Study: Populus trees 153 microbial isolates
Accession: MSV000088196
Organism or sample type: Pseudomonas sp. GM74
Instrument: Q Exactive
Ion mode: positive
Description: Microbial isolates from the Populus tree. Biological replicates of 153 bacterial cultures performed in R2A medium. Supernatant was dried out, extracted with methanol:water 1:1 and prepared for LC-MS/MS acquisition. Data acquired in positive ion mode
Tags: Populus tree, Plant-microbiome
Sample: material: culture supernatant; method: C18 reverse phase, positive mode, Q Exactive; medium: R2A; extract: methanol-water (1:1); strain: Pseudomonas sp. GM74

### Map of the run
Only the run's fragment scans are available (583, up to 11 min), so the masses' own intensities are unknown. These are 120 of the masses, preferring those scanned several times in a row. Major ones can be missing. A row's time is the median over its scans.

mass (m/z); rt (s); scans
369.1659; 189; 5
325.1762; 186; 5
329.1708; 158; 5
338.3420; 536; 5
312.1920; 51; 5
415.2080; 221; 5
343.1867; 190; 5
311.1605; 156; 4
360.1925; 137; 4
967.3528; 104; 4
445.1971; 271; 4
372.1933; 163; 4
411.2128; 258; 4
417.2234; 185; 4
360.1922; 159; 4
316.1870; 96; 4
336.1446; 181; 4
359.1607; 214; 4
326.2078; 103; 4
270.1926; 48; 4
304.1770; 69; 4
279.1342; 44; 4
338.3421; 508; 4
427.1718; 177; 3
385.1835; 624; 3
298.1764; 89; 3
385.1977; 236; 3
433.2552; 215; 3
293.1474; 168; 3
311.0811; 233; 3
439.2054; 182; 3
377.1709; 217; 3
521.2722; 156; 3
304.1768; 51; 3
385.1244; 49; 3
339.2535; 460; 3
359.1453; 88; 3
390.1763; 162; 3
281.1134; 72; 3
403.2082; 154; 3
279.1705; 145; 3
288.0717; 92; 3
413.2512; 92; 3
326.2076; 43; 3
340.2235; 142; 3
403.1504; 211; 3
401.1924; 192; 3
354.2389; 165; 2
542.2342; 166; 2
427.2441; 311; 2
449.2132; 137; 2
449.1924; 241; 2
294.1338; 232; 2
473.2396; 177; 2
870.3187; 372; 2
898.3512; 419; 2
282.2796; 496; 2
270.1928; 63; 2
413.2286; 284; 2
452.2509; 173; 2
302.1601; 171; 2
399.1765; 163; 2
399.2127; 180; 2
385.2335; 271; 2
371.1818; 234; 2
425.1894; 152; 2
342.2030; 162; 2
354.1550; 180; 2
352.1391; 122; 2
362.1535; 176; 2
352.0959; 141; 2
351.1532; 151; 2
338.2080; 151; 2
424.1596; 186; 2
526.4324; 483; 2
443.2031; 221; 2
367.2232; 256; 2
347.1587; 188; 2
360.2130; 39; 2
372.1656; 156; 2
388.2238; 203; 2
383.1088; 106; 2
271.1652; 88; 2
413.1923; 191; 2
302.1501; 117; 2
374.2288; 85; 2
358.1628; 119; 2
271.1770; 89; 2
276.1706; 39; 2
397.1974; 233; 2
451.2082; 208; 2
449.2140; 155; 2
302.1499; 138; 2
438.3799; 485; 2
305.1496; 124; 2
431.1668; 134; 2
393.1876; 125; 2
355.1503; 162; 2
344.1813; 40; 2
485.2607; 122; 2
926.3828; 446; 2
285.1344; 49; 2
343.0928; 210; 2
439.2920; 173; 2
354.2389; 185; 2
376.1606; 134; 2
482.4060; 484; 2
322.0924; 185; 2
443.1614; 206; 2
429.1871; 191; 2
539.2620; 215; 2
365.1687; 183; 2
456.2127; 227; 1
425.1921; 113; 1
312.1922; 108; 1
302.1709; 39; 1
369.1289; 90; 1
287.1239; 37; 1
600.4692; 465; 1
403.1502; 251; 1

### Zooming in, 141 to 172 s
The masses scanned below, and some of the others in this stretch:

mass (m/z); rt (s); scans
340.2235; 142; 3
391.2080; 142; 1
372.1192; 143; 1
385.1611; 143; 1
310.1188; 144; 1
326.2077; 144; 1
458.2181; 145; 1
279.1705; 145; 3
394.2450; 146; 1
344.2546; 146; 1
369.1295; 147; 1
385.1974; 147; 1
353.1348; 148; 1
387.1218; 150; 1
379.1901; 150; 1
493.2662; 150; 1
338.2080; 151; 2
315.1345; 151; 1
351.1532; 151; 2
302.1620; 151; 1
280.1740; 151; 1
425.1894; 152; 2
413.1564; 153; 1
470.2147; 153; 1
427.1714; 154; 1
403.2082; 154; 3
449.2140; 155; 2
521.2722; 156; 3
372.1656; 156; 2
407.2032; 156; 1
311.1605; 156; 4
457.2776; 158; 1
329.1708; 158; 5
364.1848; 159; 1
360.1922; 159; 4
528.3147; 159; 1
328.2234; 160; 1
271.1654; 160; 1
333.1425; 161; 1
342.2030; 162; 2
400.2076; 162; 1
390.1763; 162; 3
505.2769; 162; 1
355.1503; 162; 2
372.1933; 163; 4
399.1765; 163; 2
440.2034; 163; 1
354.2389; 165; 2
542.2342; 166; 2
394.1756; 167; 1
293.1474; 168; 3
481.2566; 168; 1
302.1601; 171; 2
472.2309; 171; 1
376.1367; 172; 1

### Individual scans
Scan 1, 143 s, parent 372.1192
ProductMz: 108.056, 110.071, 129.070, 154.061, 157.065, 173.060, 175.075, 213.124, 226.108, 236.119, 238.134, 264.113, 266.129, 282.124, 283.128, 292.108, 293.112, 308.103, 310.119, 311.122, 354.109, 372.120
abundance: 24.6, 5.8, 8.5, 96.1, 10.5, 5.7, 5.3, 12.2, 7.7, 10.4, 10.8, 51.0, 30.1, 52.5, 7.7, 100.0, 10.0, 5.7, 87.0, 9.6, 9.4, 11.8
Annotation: Likely formula C18H17N3O6 ([M+H]+, ion C18H18N3O6+).

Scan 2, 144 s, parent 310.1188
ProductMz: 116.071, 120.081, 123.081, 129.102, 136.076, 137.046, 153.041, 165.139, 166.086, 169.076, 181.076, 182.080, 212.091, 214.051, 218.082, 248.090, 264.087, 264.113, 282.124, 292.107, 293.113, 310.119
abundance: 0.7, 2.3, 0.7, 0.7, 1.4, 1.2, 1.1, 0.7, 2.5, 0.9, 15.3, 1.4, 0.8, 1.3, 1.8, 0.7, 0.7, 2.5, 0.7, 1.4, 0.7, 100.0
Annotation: Best ion formula, uncertain: C17H16N3O3+.

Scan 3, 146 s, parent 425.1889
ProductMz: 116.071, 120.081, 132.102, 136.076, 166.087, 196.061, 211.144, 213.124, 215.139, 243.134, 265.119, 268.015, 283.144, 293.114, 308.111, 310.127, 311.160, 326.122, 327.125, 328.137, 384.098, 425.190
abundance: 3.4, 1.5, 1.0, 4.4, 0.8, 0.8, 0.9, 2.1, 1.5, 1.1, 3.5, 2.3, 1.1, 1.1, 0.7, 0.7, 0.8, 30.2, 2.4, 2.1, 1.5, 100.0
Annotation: Likely formula C18H30N2O8 ([M+Na]+, ion C18H30N2NaO8+). Class: Carboxylic acids and derivatives. Another ion of the same compound would help confirm this.

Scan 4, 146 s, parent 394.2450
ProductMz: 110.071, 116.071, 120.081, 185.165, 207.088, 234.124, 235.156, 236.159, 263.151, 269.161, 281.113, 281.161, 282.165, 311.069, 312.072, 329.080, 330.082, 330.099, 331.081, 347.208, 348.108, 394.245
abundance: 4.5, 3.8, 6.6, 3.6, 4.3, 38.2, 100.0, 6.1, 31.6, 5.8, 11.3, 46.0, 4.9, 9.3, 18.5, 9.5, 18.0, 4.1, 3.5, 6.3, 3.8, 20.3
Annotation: Low-mass fragments fit 120.081 C8H10N+.

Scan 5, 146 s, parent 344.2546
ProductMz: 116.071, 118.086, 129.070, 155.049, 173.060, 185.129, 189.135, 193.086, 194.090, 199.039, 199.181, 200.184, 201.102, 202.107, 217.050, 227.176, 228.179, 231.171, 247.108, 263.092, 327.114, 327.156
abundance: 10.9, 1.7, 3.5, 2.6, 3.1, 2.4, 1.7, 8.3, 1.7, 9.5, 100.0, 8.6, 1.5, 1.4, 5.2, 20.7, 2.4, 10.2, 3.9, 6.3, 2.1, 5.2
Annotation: Likely formula C17H33N3O4 ([M+H]+, ion C17H34N3O4+).
Possible structures for C17H33N3O4 [M+H]+ (probability): Leu-Leu-Val, CC(C)CC(N)C(=O)NC(CC(C)C)C(=O)NC(C(=O)O)C(C)C 5%; Ile-Ile-Val, CCC(C)C(N)C(=O)NC(C(=O)NC(C(=O)O)C(C)C)C(C)CC 5%; Ile-Leu-Val, CCC(C)C(N)C(=O)NC(CC(C)C)C(=O)NC(C(=O)O)C(C)C 4%; Leu-Ile-Val, CCC(C)C(NC(=O)C(N)CC(C)C)C(=O)NC(C(=O)O)C(C)C 3%; something else 83%

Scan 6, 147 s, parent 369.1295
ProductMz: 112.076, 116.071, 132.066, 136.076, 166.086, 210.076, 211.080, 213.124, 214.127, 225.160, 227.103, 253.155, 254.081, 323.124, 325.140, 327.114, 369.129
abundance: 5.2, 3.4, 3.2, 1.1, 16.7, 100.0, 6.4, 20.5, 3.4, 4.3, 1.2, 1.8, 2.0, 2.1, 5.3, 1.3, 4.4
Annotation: Best ion formula, uncertain: C16H21N2O8+. Another ion of the same compound would help confirm this.

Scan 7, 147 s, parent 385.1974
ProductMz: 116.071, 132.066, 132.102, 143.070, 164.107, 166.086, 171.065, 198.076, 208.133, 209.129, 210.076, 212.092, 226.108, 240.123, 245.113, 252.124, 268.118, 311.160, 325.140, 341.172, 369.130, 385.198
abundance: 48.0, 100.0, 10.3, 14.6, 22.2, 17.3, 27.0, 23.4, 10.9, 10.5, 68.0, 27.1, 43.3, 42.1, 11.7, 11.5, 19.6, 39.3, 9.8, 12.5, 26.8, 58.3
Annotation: Best ion formula, uncertain: C18H29N2O7+.

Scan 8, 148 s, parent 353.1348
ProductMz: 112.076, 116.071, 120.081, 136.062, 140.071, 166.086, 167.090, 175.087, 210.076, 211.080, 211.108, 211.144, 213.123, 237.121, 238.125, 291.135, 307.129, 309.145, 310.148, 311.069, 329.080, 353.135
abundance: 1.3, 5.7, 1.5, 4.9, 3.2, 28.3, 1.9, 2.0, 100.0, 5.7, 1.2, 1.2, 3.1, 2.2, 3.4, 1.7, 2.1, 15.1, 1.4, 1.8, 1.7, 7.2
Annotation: Neutral losses: CO2 to 309.145. Likely formula C16H20N2O7 ([M+H]+, ion C16H21N2O7+). Class: Carboxylic acids and derivatives. A better scan would help confirm this.
Possible structures for C16H20N2O7 [M+H]+ (probability): O=C(O)CCC(=O)NC(CO)C(=O)NC(Cc1ccccc1)C(=O)O (in silico) 10%; NC(COC(=O)CCC(=O)O)C(=O)NC(Cc1ccccc1)C(=O)O (in silico) 3%; something else 87%

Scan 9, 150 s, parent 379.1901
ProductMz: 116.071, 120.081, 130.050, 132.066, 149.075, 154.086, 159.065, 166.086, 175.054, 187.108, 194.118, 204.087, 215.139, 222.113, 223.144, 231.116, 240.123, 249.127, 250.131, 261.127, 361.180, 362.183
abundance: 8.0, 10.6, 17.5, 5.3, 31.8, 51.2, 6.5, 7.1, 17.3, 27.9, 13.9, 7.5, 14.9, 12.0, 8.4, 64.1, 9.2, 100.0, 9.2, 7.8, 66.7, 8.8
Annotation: Likely formula C16H30N2O6S ([M+H]+, ion C16H31N2O6S+).

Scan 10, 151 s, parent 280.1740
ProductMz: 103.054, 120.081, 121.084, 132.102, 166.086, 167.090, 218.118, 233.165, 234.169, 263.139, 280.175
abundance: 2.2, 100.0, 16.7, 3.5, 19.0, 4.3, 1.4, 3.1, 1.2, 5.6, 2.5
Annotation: Tentatively 2-[[(2S)-2-amino-3-phenylpropanoyl]amino]hexanoic acid, CCCCC(NC(=O)C(N)Cc1ccccc1)C(=O)O or a related isomer (C15H22N2O3, [M+H]+). Class: Carboxylic acids and derivatives. What was isolated is the M+1 isotope of that ion.

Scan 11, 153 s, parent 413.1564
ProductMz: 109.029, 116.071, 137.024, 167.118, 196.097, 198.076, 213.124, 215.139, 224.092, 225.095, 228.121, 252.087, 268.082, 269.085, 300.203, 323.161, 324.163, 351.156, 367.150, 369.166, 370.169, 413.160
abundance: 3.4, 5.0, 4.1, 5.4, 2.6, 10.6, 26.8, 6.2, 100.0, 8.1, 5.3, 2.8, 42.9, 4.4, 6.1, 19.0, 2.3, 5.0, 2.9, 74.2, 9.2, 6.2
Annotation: Neutral losses: CO2 to 369.166. Low-mass fragments fit 167.118 C9H15N2O+, 116.071 C5H10NO2+. Candidate ion formulas, none certain: C19H29N2O4S2+, score 0.57; C18H25N2O9+, score 0.43. The first would be C19H28N2O4S2 as [M+H]+.

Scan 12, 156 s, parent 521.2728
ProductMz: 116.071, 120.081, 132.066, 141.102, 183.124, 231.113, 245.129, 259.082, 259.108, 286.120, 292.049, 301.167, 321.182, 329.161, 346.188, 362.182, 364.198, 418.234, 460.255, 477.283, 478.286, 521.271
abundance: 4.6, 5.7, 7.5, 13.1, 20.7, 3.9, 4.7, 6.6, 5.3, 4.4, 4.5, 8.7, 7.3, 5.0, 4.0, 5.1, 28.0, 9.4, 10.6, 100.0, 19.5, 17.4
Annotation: Neutral losses: CO2 to 477.283. Best ion formula, uncertain: C24H37N6O7+.

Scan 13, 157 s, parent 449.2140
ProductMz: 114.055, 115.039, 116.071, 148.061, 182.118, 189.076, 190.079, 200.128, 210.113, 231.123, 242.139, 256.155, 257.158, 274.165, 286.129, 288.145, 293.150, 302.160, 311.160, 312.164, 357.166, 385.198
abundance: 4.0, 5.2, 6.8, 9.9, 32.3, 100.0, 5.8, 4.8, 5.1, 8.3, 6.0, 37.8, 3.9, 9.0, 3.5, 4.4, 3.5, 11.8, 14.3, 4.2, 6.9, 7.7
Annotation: Best ion formula, uncertain: C19H33N2O10+. A better scan would help confirm this.

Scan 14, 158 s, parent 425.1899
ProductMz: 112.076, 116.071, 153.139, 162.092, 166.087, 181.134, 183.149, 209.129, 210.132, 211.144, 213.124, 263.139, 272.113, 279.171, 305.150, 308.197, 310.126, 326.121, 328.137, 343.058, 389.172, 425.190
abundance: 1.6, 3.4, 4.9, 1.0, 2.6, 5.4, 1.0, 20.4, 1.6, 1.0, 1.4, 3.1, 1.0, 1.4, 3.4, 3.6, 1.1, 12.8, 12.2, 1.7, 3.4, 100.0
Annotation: Best ion formula, uncertain: C20H29N2O8+. A better scan would help confirm this.

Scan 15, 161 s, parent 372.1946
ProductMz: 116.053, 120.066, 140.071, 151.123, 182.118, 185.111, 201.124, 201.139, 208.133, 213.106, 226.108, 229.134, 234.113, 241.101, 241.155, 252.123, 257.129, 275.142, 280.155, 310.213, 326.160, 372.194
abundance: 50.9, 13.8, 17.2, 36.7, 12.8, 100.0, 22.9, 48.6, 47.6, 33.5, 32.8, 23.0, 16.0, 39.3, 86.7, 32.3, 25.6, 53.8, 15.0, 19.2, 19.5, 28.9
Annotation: Best ion formula, uncertain: C17H30N3O4S+. A better scan would help confirm this.

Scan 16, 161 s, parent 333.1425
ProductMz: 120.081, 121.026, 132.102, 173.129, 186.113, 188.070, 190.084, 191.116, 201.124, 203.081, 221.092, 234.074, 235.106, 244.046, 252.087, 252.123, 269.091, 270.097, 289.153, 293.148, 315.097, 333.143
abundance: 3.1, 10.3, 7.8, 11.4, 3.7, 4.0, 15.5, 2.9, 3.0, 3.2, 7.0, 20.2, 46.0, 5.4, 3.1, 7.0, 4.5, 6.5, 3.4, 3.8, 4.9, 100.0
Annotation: Best ion formula, uncertain: C15H22N2NaO5+.

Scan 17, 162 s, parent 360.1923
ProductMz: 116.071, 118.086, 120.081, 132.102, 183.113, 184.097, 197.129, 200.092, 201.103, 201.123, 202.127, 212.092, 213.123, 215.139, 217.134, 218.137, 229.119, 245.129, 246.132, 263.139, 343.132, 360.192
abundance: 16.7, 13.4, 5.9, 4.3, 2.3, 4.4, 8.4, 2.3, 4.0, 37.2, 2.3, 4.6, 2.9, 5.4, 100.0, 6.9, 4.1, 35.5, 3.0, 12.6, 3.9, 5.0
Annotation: Tentatively Pro-Phe-Pro, O=C(NC(Cc1ccccc1)C(=O)N1CCCC1C(=O)O)C1CCCN1 or a related isomer (C19H25N3O4, [M+H]+). Class: Polypeptides.
Possible structures for C19H25N3O4 [M+H]+ (probability): Pro-Phe-Pro, O=C(NC(Cc1ccccc1)C(=O)N1CCCC1C(=O)O)C1CCCN1 28%; Phe-Pro-Pro, NC(Cc1ccccc1)C(=O)N1CCCC1C(=O)N1CCCC1C(=O)O 22%; something else 50%

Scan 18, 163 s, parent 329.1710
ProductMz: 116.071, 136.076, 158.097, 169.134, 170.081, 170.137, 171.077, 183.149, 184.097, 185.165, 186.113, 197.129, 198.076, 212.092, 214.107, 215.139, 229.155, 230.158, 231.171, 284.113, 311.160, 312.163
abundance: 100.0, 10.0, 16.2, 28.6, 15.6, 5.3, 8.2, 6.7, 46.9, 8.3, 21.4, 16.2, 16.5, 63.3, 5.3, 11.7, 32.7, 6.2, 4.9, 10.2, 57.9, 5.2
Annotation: Likely formula C15H24N2O6 ([M+H]+, ion C15H25N2O6+). Class: Carboxylic acids and derivatives.

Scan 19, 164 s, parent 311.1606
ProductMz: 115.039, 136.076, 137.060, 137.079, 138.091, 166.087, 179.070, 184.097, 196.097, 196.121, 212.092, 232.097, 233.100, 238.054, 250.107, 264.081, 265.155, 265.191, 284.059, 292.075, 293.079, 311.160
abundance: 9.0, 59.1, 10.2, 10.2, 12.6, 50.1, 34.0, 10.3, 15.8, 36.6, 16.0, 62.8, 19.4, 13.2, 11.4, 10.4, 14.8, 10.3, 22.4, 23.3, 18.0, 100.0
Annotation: Appears at about the same time as scan 18, and the two masses fit one molecule, C15H24N2O6, as [M+H]+ there and [M+H-H2O]+ here. The ion is then C15H23N2O5+.

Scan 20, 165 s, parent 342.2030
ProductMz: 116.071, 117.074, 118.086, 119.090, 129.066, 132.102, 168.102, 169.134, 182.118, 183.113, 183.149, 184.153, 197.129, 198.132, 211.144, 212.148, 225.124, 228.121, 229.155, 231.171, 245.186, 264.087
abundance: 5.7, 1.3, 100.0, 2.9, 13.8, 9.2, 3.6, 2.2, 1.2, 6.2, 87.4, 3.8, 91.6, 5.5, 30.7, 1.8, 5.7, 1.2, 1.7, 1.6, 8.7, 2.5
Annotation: Best ion formula, uncertain: C16H28N3O5+. Another ion of the same compound would help confirm this.

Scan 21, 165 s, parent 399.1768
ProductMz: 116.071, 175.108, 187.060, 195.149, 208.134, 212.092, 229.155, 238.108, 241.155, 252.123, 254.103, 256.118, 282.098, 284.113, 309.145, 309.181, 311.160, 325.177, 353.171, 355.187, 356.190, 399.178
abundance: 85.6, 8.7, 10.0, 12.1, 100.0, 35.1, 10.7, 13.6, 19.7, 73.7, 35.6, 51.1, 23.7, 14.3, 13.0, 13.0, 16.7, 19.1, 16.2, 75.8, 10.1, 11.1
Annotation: Neutral losses: CO2 to 355.187, CH2O2 to 353.171, C2H2O3 to 325.177. Likely formula C18H26N2O8 ([M+H]+, ion C18H27N2O8+).

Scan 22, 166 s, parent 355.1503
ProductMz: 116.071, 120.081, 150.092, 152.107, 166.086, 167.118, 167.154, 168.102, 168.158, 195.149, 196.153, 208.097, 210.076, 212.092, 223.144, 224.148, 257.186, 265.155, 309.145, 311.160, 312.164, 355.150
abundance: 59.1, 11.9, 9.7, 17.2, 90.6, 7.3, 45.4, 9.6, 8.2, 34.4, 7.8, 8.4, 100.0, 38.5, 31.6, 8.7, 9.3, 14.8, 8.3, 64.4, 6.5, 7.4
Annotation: Likely formula C16H22N2O7 ([M+H]+, ion C16H23N2O7+). Class: Carboxylic acids and derivatives.

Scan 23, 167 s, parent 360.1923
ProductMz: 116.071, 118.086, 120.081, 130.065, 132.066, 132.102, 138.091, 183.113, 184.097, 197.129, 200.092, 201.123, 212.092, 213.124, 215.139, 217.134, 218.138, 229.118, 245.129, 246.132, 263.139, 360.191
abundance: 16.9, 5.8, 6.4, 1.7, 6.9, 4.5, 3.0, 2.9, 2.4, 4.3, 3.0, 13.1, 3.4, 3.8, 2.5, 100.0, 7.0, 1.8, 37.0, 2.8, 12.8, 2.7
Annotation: Likely formula C19H25N3O4 ([M+H]+, ion C19H26N3O4+). Class: Polypeptides.
Possible structures for C19H25N3O4 [M+H]+ (probability): Pro-Phe-Pro, O=C(NC(Cc1ccccc1)C(=O)N1CCCC1C(=O)O)C1CCCN1 46%; Phe-Pro-Pro, NC(Cc1ccccc1)C(=O)N1CCCC1C(=O)N1CCCC1C(=O)O 19%; something else 35%

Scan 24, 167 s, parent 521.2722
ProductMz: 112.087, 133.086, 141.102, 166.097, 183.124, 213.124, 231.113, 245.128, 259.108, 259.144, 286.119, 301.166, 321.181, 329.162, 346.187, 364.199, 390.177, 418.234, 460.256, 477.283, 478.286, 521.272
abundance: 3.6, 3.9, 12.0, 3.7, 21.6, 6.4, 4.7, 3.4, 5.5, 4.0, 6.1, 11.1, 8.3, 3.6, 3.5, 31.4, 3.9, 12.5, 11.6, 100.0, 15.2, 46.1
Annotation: Neutral losses: CO2 to 477.283. Best ion formula, uncertain: C24H37N6O7+.

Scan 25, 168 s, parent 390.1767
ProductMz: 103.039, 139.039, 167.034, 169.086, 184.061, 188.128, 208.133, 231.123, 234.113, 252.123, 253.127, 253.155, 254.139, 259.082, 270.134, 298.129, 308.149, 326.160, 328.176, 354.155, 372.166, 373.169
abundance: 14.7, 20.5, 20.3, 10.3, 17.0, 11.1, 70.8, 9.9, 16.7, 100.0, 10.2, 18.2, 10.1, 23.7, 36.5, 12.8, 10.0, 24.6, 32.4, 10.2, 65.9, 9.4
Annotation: Likely formula C17H27NO9 ([M+H]+, ion C17H28NO9+). Class: Carboxylic acids and derivatives.

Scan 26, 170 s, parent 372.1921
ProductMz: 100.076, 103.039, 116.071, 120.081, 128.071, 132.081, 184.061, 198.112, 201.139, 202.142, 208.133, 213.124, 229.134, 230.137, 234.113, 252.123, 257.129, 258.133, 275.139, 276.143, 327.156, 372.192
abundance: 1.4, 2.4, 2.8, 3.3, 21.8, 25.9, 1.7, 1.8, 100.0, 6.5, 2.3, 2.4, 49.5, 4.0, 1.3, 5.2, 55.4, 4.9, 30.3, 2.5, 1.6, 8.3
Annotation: Likely formula C20H25N3O4 ([M+H]+, ion C20H26N3O4+). Class: Carboxylic acids and derivatives.

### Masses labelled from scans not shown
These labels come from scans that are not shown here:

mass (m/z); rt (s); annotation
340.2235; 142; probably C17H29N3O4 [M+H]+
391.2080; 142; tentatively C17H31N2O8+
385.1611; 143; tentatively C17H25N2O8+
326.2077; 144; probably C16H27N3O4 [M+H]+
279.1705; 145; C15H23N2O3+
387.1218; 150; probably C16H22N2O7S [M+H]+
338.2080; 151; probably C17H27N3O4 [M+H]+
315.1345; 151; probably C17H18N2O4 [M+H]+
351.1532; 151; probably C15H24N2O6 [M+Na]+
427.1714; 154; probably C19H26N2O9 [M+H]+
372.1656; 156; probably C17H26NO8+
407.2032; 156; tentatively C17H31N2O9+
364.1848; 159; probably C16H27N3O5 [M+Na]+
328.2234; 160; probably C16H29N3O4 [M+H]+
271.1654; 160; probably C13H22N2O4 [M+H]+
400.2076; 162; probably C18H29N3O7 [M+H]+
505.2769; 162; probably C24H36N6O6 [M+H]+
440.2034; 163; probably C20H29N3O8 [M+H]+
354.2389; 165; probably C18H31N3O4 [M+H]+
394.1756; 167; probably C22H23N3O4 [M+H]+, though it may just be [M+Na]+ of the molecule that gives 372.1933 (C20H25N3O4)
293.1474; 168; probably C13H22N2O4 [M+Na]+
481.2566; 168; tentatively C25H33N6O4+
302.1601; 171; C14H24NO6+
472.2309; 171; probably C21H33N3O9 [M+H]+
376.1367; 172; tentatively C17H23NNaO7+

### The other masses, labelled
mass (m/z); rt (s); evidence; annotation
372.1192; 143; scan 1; probably C18H17N3O6 [M+H]+
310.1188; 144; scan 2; tentatively C17H16N3O3+
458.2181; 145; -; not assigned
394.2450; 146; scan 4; not assigned
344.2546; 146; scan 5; probably C17H33N3O4 [M+H]+
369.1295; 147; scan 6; tentatively C16H21N2O8+
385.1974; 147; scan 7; tentatively C18H29N2O7+
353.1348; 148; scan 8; probably C16H20N2O7 [M+H]+
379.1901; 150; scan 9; probably C16H30N2O6S [M+H]+
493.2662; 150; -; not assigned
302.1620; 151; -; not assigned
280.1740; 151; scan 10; perhaps an isotope peak of C15H23N2O3+
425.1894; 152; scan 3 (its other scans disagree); probably C18H30N2O8 [M+Na]+
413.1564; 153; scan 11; not assigned
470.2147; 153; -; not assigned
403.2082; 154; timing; probably [M+H]+ of the molecule that gives 425.1894 (C18H30N2O8)
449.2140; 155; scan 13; tentatively C19H33N2O10+
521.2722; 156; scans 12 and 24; tentatively C24H37N6O7+
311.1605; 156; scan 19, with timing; probably [M+H-H2O]+ of the molecule that gives 329.1708 (C15H24N2O6)
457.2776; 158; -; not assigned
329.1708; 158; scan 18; probably C15H24N2O6 [M+H]+
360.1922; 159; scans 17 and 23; tentatively Pro-Phe-Pro or an isomer, C19H25N3O4 [M+H]+
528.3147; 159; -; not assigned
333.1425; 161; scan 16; tentatively C15H22N2NaO5+
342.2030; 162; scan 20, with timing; probably [M+H]+ of the molecule that gives 364.1848 (C16H27N3O5)
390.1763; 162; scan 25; probably C17H27NO9 [M+H]+
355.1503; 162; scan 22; probably C16H22N2O7 [M+H]+
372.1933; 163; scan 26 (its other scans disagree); probably C20H25N3O4 [M+H]+
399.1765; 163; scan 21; probably C18H26N2O8 [M+H]+
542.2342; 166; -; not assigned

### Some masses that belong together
- At 152 s, 2 masses probably come from one molecule, C18H30N2O8: 425.1894 [M+Na]+ and 403.2082 [M+H]+.
- At 158 s, 2 masses probably come from one molecule, C15H24N2O6: 329.1708 [M+H]+ and 311.1605 [M+H-H2O]+.
- At 159 s, 2 masses probably come from one molecule, C16H27N3O5: 364.1848 [M+Na]+ and 342.2030 [M+H]+.